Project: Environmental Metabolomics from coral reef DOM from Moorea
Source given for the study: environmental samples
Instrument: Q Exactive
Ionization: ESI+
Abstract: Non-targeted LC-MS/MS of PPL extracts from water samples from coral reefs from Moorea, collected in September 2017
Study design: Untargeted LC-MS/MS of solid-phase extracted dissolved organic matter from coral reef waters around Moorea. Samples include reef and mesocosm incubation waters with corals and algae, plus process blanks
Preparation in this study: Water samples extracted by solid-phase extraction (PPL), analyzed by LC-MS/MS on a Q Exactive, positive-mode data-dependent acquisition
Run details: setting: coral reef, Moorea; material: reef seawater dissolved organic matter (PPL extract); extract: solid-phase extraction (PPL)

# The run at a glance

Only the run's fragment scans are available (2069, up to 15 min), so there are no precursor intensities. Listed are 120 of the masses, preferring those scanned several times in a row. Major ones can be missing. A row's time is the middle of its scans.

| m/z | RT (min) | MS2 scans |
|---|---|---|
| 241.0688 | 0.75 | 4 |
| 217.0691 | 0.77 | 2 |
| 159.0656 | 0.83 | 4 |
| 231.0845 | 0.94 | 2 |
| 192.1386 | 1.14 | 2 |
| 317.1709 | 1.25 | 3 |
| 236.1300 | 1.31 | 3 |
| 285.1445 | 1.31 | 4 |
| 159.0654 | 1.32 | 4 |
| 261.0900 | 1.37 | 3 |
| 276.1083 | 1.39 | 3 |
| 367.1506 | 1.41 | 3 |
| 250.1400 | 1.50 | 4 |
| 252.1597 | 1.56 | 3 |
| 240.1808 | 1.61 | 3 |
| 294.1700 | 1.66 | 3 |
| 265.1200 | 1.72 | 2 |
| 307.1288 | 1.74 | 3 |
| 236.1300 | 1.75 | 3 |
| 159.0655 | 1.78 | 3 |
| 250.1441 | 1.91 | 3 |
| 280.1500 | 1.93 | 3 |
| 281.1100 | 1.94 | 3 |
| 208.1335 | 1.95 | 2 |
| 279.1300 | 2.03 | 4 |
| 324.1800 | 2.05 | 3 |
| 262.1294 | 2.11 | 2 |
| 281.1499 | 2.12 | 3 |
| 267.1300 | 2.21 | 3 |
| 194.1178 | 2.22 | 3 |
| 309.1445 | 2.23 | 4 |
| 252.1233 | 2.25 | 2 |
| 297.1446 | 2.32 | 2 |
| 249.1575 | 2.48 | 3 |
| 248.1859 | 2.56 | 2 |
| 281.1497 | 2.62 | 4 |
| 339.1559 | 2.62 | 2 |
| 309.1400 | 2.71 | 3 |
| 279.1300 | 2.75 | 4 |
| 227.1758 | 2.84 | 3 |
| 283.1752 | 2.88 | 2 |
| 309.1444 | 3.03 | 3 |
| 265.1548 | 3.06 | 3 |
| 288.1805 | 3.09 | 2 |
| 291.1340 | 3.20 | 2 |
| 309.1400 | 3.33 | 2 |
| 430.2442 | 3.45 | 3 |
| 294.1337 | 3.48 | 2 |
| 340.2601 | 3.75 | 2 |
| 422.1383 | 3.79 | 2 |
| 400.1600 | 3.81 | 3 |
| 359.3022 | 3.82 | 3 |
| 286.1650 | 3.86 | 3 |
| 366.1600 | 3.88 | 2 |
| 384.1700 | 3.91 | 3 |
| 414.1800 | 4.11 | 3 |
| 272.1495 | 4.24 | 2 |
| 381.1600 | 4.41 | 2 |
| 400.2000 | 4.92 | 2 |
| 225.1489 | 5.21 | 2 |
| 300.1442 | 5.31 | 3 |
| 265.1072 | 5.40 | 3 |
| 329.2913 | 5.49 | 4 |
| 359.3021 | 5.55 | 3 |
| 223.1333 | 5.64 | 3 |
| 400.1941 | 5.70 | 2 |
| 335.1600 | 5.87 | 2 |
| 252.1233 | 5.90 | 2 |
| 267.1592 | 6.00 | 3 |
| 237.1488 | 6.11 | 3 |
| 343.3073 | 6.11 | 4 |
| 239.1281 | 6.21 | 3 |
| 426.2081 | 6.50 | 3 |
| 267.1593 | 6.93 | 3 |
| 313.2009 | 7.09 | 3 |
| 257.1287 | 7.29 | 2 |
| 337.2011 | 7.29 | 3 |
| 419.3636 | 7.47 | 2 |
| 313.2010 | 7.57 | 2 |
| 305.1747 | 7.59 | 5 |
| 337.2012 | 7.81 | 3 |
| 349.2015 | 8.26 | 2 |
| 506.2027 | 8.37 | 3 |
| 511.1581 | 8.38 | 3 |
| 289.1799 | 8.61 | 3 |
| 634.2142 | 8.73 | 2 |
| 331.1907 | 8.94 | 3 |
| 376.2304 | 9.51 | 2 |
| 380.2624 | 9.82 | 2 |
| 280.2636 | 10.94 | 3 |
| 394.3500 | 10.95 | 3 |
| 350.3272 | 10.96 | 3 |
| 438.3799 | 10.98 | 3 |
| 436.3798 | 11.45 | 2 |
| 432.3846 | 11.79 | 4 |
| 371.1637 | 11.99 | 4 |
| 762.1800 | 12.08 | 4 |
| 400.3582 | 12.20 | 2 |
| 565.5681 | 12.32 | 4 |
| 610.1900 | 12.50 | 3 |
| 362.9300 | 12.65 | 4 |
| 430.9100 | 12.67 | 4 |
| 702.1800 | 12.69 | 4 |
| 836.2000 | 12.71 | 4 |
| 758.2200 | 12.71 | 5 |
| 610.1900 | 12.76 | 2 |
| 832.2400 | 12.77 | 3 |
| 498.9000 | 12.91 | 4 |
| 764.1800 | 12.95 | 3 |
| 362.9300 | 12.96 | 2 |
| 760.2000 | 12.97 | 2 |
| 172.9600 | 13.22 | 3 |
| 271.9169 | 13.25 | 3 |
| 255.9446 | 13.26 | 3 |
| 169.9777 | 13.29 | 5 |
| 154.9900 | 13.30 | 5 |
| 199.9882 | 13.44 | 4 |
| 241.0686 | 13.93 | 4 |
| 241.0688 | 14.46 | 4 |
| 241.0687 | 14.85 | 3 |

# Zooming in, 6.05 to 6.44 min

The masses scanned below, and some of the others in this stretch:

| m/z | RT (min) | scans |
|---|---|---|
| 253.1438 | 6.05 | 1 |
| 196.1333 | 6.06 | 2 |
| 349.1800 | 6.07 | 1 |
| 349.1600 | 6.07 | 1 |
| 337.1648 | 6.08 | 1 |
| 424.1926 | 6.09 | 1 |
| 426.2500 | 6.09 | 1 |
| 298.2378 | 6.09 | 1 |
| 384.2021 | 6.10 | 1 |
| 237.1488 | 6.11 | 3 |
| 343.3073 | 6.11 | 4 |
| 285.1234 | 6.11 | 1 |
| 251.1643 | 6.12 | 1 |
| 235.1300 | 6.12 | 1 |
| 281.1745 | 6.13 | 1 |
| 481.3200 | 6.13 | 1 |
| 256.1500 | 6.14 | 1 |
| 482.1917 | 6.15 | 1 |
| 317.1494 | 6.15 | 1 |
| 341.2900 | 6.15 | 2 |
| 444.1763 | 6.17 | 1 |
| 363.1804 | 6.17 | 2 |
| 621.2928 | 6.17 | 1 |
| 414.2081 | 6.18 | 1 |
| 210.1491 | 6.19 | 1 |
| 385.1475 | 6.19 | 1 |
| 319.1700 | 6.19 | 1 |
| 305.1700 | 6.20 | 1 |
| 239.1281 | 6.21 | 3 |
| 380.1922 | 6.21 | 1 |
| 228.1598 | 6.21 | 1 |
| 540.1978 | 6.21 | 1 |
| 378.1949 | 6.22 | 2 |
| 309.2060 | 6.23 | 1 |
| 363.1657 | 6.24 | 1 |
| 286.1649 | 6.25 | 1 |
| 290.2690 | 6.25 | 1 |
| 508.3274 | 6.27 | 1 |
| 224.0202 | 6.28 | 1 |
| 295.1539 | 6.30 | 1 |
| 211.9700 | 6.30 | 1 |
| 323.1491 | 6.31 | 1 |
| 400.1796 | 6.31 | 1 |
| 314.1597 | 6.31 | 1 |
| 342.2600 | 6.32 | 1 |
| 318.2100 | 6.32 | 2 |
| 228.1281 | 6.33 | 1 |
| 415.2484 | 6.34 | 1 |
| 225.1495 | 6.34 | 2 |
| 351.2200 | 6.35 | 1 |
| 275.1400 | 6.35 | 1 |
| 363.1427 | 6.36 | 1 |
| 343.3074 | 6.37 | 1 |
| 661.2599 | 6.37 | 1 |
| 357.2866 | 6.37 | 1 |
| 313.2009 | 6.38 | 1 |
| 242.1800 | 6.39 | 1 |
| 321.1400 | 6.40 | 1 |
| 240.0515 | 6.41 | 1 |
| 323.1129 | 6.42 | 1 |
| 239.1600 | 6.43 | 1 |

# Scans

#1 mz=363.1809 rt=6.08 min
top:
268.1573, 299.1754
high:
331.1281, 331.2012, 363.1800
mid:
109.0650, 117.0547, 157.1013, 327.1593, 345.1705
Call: Composition C20H27O6+; not identified further. Some main peaks are unassigned, so the spectrum may be mixed.

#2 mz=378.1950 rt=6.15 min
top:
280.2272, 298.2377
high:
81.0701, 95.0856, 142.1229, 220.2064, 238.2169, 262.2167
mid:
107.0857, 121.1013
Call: Best ion formula, uncertain: C17H32NO6S+. (p = 0.56).
Peaks:
298.2377 C17H32NO3+ (loss of SO3)
280.2272 C17H30NO2+ (loss of H2O4S)
238.2169 C15H28NO+
220.2064 C15H26N+
121.1013 C9H13+
107.0857 C8H11+
95.0856 C7H11+
81.0701 C6H9+

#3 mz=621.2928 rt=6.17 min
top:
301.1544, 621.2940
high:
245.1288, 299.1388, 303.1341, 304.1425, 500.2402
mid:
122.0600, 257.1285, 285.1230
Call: Ion C33H41N4O8+, likely [M+H]+ of C33H40N4O8; structure open. (p = 0.95). Likely class: Tetrapyrroles and derivatives.
Peaks:
621.2940 precursor
500.2402 C26H34N3O7+
304.1425 C16H20N2O4+•
303.1341 C16H19N2O4+
301.1544 C17H21N2O3+
299.1388 C17H19N2O3+
285.1230 C16H17N2O3+
257.1285 C15H17N2O2+
245.1288 C14H17N2O2+
122.0600 C7H8NO+

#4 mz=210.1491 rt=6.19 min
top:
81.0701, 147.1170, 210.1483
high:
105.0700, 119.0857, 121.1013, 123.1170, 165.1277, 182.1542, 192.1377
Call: Composition C12H20NO2+; not identified further. (p = 1.00).
Peaks:
210.1483 precursor
192.1377 C12H18NO+ (loss of H2O)
182.1542 C11H20NO+ (loss of CO)
165.1277 C11H17O+ (loss of CH3NO)
147.1170 C11H15+ (loss of CH5NO2)
123.1170 C9H15+ (loss of C3H5NO2)
121.1013 C9H13+ (loss of C3H7NO2)
119.0857 C9H11+ (loss of C3H9NO2)
105.0700 C8H9+
81.0701 C6H9+

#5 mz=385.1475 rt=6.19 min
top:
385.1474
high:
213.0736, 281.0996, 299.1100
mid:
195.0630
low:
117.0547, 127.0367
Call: [M+Na]+ of C16H26O9, probably CC(O)CC(=O)OC(C)CC(=O)OC(C)CC(=O)OC(C)CC(=O)O. (p = 0.78). Likely class: Carboxylic acids and derivatives.
Structure candidates for C16H26O9 [M+Na]+, most likely first:
0.78 CC(O)CC(=O)OC(C)CC(=O)OC(C)CC(=O)OC(C)CC(=O)O
0.22 none of these
Peaks:
385.1474 precursor
299.1100 C12H20NaO7+ (loss of C4H6O2)
281.0996 C12H18NaO6+
213.0736 C8H14NaO5+
195.0630 C8H12NaO4+
127.0367 C4H8NaO3+
117.0547 C5H9O3+

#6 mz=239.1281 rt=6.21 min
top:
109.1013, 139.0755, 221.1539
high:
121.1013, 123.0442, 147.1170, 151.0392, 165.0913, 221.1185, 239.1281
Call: Composition C13H19O4+; not identified further. (p = 1.00).
Peaks:
239.1281 precursor
221.1185 C13H17O3+ (loss of H2O)
165.0913 C10H13O2+ (loss of C3H6O2)
151.0392 C8H7O3+ (loss of C5H12O)
147.1170 C11H15+ (loss of C2H4O4)
139.0755 C8H11O2+
123.0442 C7H7O2+
121.1013 C9H13+
109.1013 C8H13+

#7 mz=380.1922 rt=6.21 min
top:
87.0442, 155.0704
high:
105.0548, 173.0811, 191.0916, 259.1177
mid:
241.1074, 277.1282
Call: Appears at about the same time as scan 5, and the two masses fit one molecule, C16H26O9, as [M+Na]+ there and [M+NH4]+ here. [M+NH4]+ of C16H26O9, probably CC(O)CC(=O)OC(C)CC(=O)OC(C)CC(=O)OC(C)CC(=O)O. (p = 0.71). Likely class: Carboxylic acids and derivatives.
Structure candidates for C16H26O9 [M+NH4]+, most likely first:
0.71 CC(O)CC(=O)OC(C)CC(=O)OC(C)CC(=O)OC(C)CC(=O)O
0.29 none of these
Peaks:
277.1282 C12H21O7+
259.1177 C12H19O6+
191.0916 C8H15O5+
173.0811 C8H13O4+
155.0704 C8H11O3+
105.0548 C4H9O3+
87.0442 C4H7O2+

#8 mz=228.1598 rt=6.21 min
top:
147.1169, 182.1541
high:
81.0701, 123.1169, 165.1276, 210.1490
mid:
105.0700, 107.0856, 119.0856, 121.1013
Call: A weak lead: FA 12:2;O2 amide, C12H21NO3, [M+H]+. (p = 0.51).
Peaks:
210.1490 C12H20NO2+ (loss of H2O)
182.1541 C11H20NO+ (loss of CH2O2)
165.1276 C11H17O+ (loss of CH5NO2)
147.1169 C11H15+
123.1169 C9H15+
121.1013 C9H13+
119.0856 C9H11+
107.0856 C8H11+
105.0700 C8H9+
81.0701 C6H9+

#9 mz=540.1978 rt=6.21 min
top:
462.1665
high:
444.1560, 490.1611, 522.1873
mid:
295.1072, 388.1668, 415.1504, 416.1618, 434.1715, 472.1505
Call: Neutral losses: H2O to 522.1873. Candidate ion formulas, none certain: C27H30N3O9+, score 0.66. If right, neutral C27H29N3O9, [M+H]+. Under C27H30N3O9+: assigned product ions: 522.1873 C27H28N3O8+, 490.1611 C26H24N3O7+, 472.1505 C26H22N3O6+, 462.1665 C25H24N3O6+, 444.1560 C25H22N3O5+, 434.1715 C24H24N3O5+, 416.1618 C24H22N3O4+, 415.1504 C21H23N2O7+, 388.1668 C23H22N3O3+, 295.1072 C17H15N2O3+. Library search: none.

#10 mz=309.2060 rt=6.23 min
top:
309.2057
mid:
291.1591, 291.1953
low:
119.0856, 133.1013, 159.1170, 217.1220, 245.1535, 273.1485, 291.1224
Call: Composition C18H29O4+; not identified further. Another ion of the same compound would help confirm this. (p = 0.92).
Peaks:
309.2057 precursor
291.1953 C18H27O3+ (loss of H2O)
245.1535 C16H21O2+
159.1170 C12H15+
133.1013 C10H13+
119.0856 C9H11+

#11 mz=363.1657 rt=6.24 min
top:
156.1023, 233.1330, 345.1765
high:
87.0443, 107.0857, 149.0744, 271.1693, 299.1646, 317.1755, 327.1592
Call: Appears at about the same time as scan 5, and the two masses fit one molecule, C16H26O9, as [M+Na]+ there and [M+H]+ here. That would make the ion C16H27O9+.

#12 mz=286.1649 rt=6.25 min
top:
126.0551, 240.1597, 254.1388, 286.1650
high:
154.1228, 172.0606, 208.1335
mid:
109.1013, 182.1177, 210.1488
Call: Composition C14H24NO5+; not identified further. A better scan would help confirm this. (p = 0.95).
Peaks:
286.1650 precursor
254.1388 C13H20NO4+ (loss of CH4O)
240.1597 C13H22NO3+ (loss of CH2O2)
210.1488 C12H20NO2+ (loss of C2H4O3)
208.1335 C12H18NO2+ (loss of C2H6O3)
182.1177 C10H16NO2+
172.0606 C7H10NO4+
154.1228 C9H16NO+
126.0551 C6H8NO2+
109.1013 C8H13+

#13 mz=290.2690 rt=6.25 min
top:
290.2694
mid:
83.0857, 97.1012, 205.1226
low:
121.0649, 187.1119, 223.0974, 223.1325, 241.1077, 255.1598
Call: Fragments with one fitting formula: 83.0857 C6H11+. Formula: undetermined. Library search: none.

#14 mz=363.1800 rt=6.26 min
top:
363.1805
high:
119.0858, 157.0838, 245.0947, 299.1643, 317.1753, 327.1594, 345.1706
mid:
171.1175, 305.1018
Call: Ion C20H27O6+, likely [M+H]+ of C20H26O6; structure open. (p = 0.86).
Peaks:
363.1805 precursor
345.1706 C20H25O5+ (loss of H2O)
327.1594 C20H23O4+ (loss of 2 H2O)
317.1753 C19H25O4+ (loss of CH2O2)
305.1018 C16H17O6+ (loss of C4H10)
299.1643 C19H23O3+ (loss of CH2O2 + H2O)
171.1175 C13H15+
119.0858 C9H11+

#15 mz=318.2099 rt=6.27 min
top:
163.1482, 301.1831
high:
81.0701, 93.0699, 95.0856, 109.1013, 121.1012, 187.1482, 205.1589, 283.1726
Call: Composition C16H32NO3S+; not identified further. (p = 0.91).
Peaks:
301.1831 C16H29O3S+ (loss of NH3)
283.1726 C16H27O2S+ (loss of H2O + NH3)
205.1589 C14H21O+
187.1482 C14H19+
163.1482 C12H19+
121.1012 C9H13+
109.1013 C8H13+
95.0856 C7H11+
93.0699 C7H9+
81.0701 C6H9+

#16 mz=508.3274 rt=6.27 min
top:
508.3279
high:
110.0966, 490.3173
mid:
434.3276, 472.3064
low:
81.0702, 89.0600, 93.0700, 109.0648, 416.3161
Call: Composition C28H46NO7+; not identified further. (p = 1.00).
Peaks:
508.3279 precursor
490.3173 C28H44NO6+ (loss of H2O)
472.3064 C28H42NO5+ (loss of 2 H2O)
434.3276 C26H44NO4+ (loss of C2H2O3)
416.3161 C26H42NO3+ (loss of C2H4O4)
110.0966 C7H12N+
109.0648 C7H9O+
93.0700 C7H9+
81.0702 C6H9+

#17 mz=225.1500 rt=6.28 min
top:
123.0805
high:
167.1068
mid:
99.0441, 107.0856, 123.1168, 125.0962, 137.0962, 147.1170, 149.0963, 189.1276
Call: Fragments with one fitting formula: 167.1068 C10H15O2+, 149.0963 C10H13O+, 147.1170 C11H15+, 137.0962 C9H13O+, 125.0962 C8H13O+, 123.1168 C9H15+, 123.0805 C8H11O+, 107.0856 C8H11+, 99.0441 C5H7O2+. Formula: undetermined. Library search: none.

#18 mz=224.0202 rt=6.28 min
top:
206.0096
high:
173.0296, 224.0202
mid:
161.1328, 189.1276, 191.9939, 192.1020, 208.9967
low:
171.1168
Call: Ion C10H10NOS2+, likely [M+H]+ of C10H9NOS2; structure open. (p = 0.83).
Peaks:
224.0202 precursor
208.9967 C9H7NOS2+•
206.0096 C10H8NS2+ (loss of H2O)
191.9939 C9H6NS2+ (loss of CH4O)
173.0296 C10H7NS+•

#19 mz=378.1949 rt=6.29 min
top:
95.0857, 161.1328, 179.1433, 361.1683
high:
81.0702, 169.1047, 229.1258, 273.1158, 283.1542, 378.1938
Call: Best ion formula, uncertain: C17H32NO6S+. (p = 0.56).
Peaks:
378.1938 precursor
361.1683 C17H29O6S+ (loss of NH3)
283.1542 C15H23O5+
273.1158 C13H21O4S+
229.1258 C12H21O2S+
179.1433 C12H19O+
169.1047 C10H17S+
161.1328 C12H17+
95.0857 C7H11+
81.0702 C6H9+

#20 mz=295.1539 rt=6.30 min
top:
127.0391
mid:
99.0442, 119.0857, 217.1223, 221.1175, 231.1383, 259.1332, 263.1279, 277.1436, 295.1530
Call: Ion C16H23O5+, likely [M+H]+ of C16H22O5; structure open. (p = 0.93).
Peaks:
295.1530 precursor
277.1436 C16H21O4+ (loss of H2O)
263.1279 C15H19O4+ (loss of CH4O)
259.1332 C16H19O3+ (loss of 2 H2O)
231.1383 C15H19O2+ (loss of CH2O2 + H2O)
221.1175 C13H17O3+ (loss of C3H6O2)
217.1223 C14H17O2+ (loss of C2H6O3)
127.0391 C6H7O3+
119.0857 C9H11+
99.0442 C5H7O2+

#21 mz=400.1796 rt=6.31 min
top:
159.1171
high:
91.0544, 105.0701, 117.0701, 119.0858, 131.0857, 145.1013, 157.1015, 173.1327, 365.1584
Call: Fragments with one fitting formula: 173.1327 C13H17+, 159.1171 C12H15+, 157.1015 C12H13+, 145.1013 C11H13+, 131.0857 C10H11+, 119.0858 C9H11+, 117.0701 C9H9+, 105.0701 C8H9+, 91.0544 C7H7+. Often a marker: 91.0544 (benzyl or tropylium); isomers are possible. Candidate ion formulas, none certain: C19H30NO6S+, score 0.37. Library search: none.

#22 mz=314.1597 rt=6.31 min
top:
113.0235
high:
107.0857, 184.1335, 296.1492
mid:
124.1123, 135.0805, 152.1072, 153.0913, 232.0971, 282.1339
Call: Composition C15H24NO6+; not identified further. (p = 0.96). Likely class: Fatty Acyls.
Peaks:
296.1492 C15H22NO5+ (loss of H2O)
282.1339 C14H20NO5+ (loss of CH4O)
232.0971 C13H14NO3+
184.1335 C10H18NO2+
153.0913 C9H13O2+
152.1072 C9H14NO+
135.0805 C9H11O+
124.1123 C8H14N+
113.0235 C5H5O3+
107.0857 C8H11+

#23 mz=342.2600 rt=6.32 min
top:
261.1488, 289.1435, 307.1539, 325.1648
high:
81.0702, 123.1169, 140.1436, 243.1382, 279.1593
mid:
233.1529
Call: Fragments with one fitting formula: 140.1436 C9H18N+, 123.1169 C9H15+, 81.0702 C6H9+. Formula: undetermined. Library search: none.

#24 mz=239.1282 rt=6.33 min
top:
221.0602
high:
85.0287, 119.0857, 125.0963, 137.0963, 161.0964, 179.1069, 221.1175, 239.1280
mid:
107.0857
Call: Ion C13H19O4+, likely [M+H]+ of C13H18O4; structure open. (p = 0.94).
Peaks:
239.1280 precursor
221.1175 C13H17O3+ (loss of H2O)
179.1069 C11H15O2+ (loss of C2H4O2)
161.0964 C11H13O+ (loss of C2H6O3)
137.0963 C9H13O+
125.0963 C8H13O+
119.0857 C9H11+
107.0857 C8H11+
85.0287 C4H5O2+

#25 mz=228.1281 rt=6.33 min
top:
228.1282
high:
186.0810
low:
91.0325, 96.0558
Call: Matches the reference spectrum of Ametryn. Formula C9H17N5S, ion [M+H]+, structure n1c(NCC)nc(SC)nc1NC(C)C. Stereochemistry is not determined. (Triazines).
Peaks:
228.1282 precursor
186.0810 C6H12N5S+ (loss of C3H6)
96.0558 C4H6N3+
91.0325 C2H7N2S+

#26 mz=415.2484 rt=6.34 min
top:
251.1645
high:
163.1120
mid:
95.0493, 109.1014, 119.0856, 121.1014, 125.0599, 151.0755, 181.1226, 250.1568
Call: Composition C25H35O5+; not identified further. (p = 0.97).
Peaks:
251.1645 C15H23O3+
250.1568 C15H22O3+•
181.1226 C11H17O2+
163.1120 C11H15O+
151.0755 C9H11O2+
125.0599 C7H9O2+
121.1014 C9H13+
119.0856 C9H11+
109.1014 C8H13+
95.0493 C6H7O+

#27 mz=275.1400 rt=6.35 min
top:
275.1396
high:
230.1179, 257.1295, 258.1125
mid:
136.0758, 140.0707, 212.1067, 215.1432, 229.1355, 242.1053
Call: Ion C15H19N2O3+, likely [M+H]+ of C15H18N2O3; structure open. (p = 0.84).
Peaks:
275.1396 precursor
258.1125 C15H16NO3+ (loss of NH3)
257.1295 C15H17N2O2+ (loss of H2O)
242.1053 C14H14N2O2+•
230.1179 C14H16NO2+ (loss of CH3NO)
212.1067 C14H14NO+ (loss of CH5NO2)
140.0707 C7H10NO2+
136.0758 C8H10NO+

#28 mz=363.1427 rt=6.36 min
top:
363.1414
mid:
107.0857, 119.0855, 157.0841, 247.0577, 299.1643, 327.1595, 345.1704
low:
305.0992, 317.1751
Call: Probably not a sample metabolite as such: calcium adduct ion, CaC17H27N2O2S+. (p = 0.52)

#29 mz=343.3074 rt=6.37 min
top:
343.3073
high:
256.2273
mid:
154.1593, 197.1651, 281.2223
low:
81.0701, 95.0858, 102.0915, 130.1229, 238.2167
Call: Fragments with one fitting formula: 154.1593 C10H20N+, 130.1229 C7H16NO+, 102.0915 C5H12NO+, 95.0858 C7H11+, 81.0701 C6H9+. Candidate ion formulas, none certain: C18H39N4O2+, score 0.24. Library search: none.

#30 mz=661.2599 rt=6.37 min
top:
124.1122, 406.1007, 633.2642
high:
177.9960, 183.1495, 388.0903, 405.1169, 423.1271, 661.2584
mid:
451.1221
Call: [M+H]+ of C29H40N8O6S2; a weak lead is Dolastatin 3, CC(C)CC1NC(=O)C2CCCN2C(=O)C(C(C)C)NC(=O)c2csc(n2)CNC(=O)c2csc(n2)C(CCC(N)=O)NC1=O or something close to it. (p = 0.52). Likely class: Peptidomimetics.
Structure candidates for C29H40N8O6S2 [M+H]+, most likely first:
0.33 Dolastatin 3, CC(C)CC1NC(=O)C2CCCN2C(=O)C(C(C)C)NC(=O)c2csc(n2)CNC(=O)c2csc(n2)C(CCC(N)=O)NC1=O
0.67 none of these
Peaks:
661.2584 precursor
633.2642 C28H41N8O5S2+ (loss of CO)
406.1007 C17H20N5O3S2+
388.0903 C17H18N5O2S2+
183.1495 C10H19N2O+
124.1122 C8H14N+

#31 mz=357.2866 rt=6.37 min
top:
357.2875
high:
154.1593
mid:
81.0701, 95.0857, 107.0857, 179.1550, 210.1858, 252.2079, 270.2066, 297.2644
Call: Best ion formula, uncertain: C18H37N4O3+. (p = 0.89).
Peaks:
357.2875 precursor
297.2644 C16H33N4O+ (loss of C2H4O2)
270.2066 C15H28NO3+ (loss of C3H9N3)
252.2079 C14H26N3O+
210.1858 C13H24NO+
179.1550 C11H19N2+
154.1593 C10H20N+
107.0857 C8H11+
95.0857 C7H11+
81.0701 C6H9+

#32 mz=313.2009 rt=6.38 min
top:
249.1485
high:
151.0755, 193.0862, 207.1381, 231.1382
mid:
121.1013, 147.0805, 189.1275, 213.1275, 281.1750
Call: Ion C17H29O5+, likely [M+H]+ of C17H28O5; structure open. (p = 0.82).
Structure candidates for C17H28O5 [M+H]+, most likely first:
0.11 Arteether, CCOC1OC2OC3(C)CCC4C(C)CCC(C1C)C24OO3
0.10 methyl 9-(2-methoxy-3,4-dimethyl-5-oxofuran-2-yl)nonanoate, COC(=O)CCCCCCCCC1(OC)OC(=O)C(C)=C1C
0.79 none of these
Peaks:
281.1750 C16H25O4+ (loss of CH4O)
249.1485 C15H21O3+
231.1382 C15H19O2+
213.1275 C15H17O+
207.1381 C13H19O2+
151.0755 C9H11O2+
147.0805 C10H11O+
121.1013 C9H13+

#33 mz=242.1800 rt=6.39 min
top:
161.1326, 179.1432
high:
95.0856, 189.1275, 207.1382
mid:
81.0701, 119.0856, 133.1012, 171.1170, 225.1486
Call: Formula: undetermined. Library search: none.

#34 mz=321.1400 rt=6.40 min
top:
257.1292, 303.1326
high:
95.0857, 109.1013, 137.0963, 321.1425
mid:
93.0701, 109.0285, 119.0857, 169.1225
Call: Fragments with one fitting formula: 119.0857 C9H11+, 109.1013 C8H13+, 109.0285 C6H5O2+, 95.0857 C7H11+, 93.0701 C7H9+. Formula: undetermined. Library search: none.

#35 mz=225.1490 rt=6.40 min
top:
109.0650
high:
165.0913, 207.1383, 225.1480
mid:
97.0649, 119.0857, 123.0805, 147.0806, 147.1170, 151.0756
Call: Composition C13H21O3+; not identified further. (p = 1.00).
Peaks:
225.1480 precursor
207.1383 C13H19O2+ (loss of H2O)
165.0913 C10H13O2+ (loss of C3H8O)
151.0756 C9H11O2+ (loss of C4H10O)
147.1170 C11H15+ (loss of C2H6O3)
147.0806 C10H11O+
123.0805 C8H11O+
119.0857 C9H11+
109.0650 C7H9O+
97.0649 C6H9O+

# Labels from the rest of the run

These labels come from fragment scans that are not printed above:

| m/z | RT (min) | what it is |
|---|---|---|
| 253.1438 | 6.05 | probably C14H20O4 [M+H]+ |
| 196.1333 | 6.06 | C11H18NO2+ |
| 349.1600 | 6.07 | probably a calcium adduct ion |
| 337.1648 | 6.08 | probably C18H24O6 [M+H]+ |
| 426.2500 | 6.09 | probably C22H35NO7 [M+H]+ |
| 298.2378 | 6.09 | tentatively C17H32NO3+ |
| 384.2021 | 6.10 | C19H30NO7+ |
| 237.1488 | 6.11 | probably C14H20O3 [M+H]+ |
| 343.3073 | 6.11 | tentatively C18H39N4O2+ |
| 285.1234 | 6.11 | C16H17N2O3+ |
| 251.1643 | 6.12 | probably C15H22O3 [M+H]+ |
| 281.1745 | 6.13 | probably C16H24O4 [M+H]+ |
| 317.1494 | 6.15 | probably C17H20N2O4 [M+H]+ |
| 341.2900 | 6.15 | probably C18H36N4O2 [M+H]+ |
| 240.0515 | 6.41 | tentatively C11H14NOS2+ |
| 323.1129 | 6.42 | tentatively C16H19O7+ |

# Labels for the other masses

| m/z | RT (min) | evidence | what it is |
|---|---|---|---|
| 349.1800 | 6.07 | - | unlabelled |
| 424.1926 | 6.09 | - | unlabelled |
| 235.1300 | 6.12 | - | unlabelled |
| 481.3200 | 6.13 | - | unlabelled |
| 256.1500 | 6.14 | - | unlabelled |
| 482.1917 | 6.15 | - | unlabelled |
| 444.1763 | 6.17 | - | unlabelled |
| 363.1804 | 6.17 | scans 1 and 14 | probably C20H26O6 [M+H]+ |
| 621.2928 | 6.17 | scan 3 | probably C33H40N4O8 [M+H]+ |
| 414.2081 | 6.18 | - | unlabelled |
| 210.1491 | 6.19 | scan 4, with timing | probably [M+H-H2O]+ of the molecule that gives 228.1598 (tentatively FA 12:2;O2 amide) |
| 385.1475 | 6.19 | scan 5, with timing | probably [M+Na]+ of the molecule that gives 380.1922 (C16H26O9) |
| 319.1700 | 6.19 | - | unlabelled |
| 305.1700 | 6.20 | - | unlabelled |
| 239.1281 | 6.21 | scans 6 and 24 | probably C13H18O4 [M+H]+ |
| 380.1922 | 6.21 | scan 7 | likely CC(O)CC(=O)OC(C)CC(=O)OC(C)CC(=O)OC(C)CC(=O)O, C16H26O9 [M+NH4]+ |
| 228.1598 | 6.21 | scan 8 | tentatively FA 12:2;O2 amide, C12H21NO3 [M+H]+ |
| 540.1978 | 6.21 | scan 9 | unlabelled |
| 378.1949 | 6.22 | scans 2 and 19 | tentatively C17H32NO6S+ |
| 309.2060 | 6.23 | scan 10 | probably C18H29O4+ |
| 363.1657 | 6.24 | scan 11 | tentatively C16H27O9+ |
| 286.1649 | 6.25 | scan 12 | probably C14H24NO5+ |
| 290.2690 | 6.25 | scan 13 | unlabelled |
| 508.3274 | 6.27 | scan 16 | C28H46NO7+ |
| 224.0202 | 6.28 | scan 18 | probably C10H9NOS2 [M+H]+ |
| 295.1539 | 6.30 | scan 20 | probably C16H22O5 [M+H]+ |
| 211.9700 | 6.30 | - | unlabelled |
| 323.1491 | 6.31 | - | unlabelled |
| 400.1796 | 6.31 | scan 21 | unlabelled |
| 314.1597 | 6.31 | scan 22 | C15H24NO6+ |
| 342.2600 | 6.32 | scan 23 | unlabelled |
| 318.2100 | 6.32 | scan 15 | C16H32NO3S+ |
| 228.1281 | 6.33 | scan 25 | putatively Ametryn, C9H17N5S [M+H]+ |
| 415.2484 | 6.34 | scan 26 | C25H35O5+ |
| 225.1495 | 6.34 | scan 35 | C13H21O3+ |
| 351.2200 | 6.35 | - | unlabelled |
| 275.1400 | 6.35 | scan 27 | probably C15H18N2O3 [M+H]+ |
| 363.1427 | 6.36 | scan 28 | probably a calcium adduct ion |
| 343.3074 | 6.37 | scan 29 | unlabelled |
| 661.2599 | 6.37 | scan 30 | tentatively Dolastatin 3 or an isomer, C29H40N8O6S2 [M+H]+ |
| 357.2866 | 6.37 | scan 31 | tentatively C18H37N4O3+ |
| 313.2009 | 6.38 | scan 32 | probably C17H28O5 [M+H]+ |
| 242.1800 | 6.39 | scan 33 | unlabelled |
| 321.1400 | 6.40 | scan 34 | unlabelled |
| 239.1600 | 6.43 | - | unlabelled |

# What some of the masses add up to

- At 6.21 min, 2 masses probably come from one molecule, likely CC(O)CC(=O)OC(C)CC(=O)OC(C)CC(=O)OC(C)CC(=O)O (C16H26O9): 380.1922 [M+NH4]+ and 385.1475 [M+Na]+.
- At 6.21 min, 2 masses probably come from one molecule, tentatively FA 12:2;O2 amide (C12H21NO3): 228.1598 [M+H]+ and 210.1491 [M+H-H2O]+.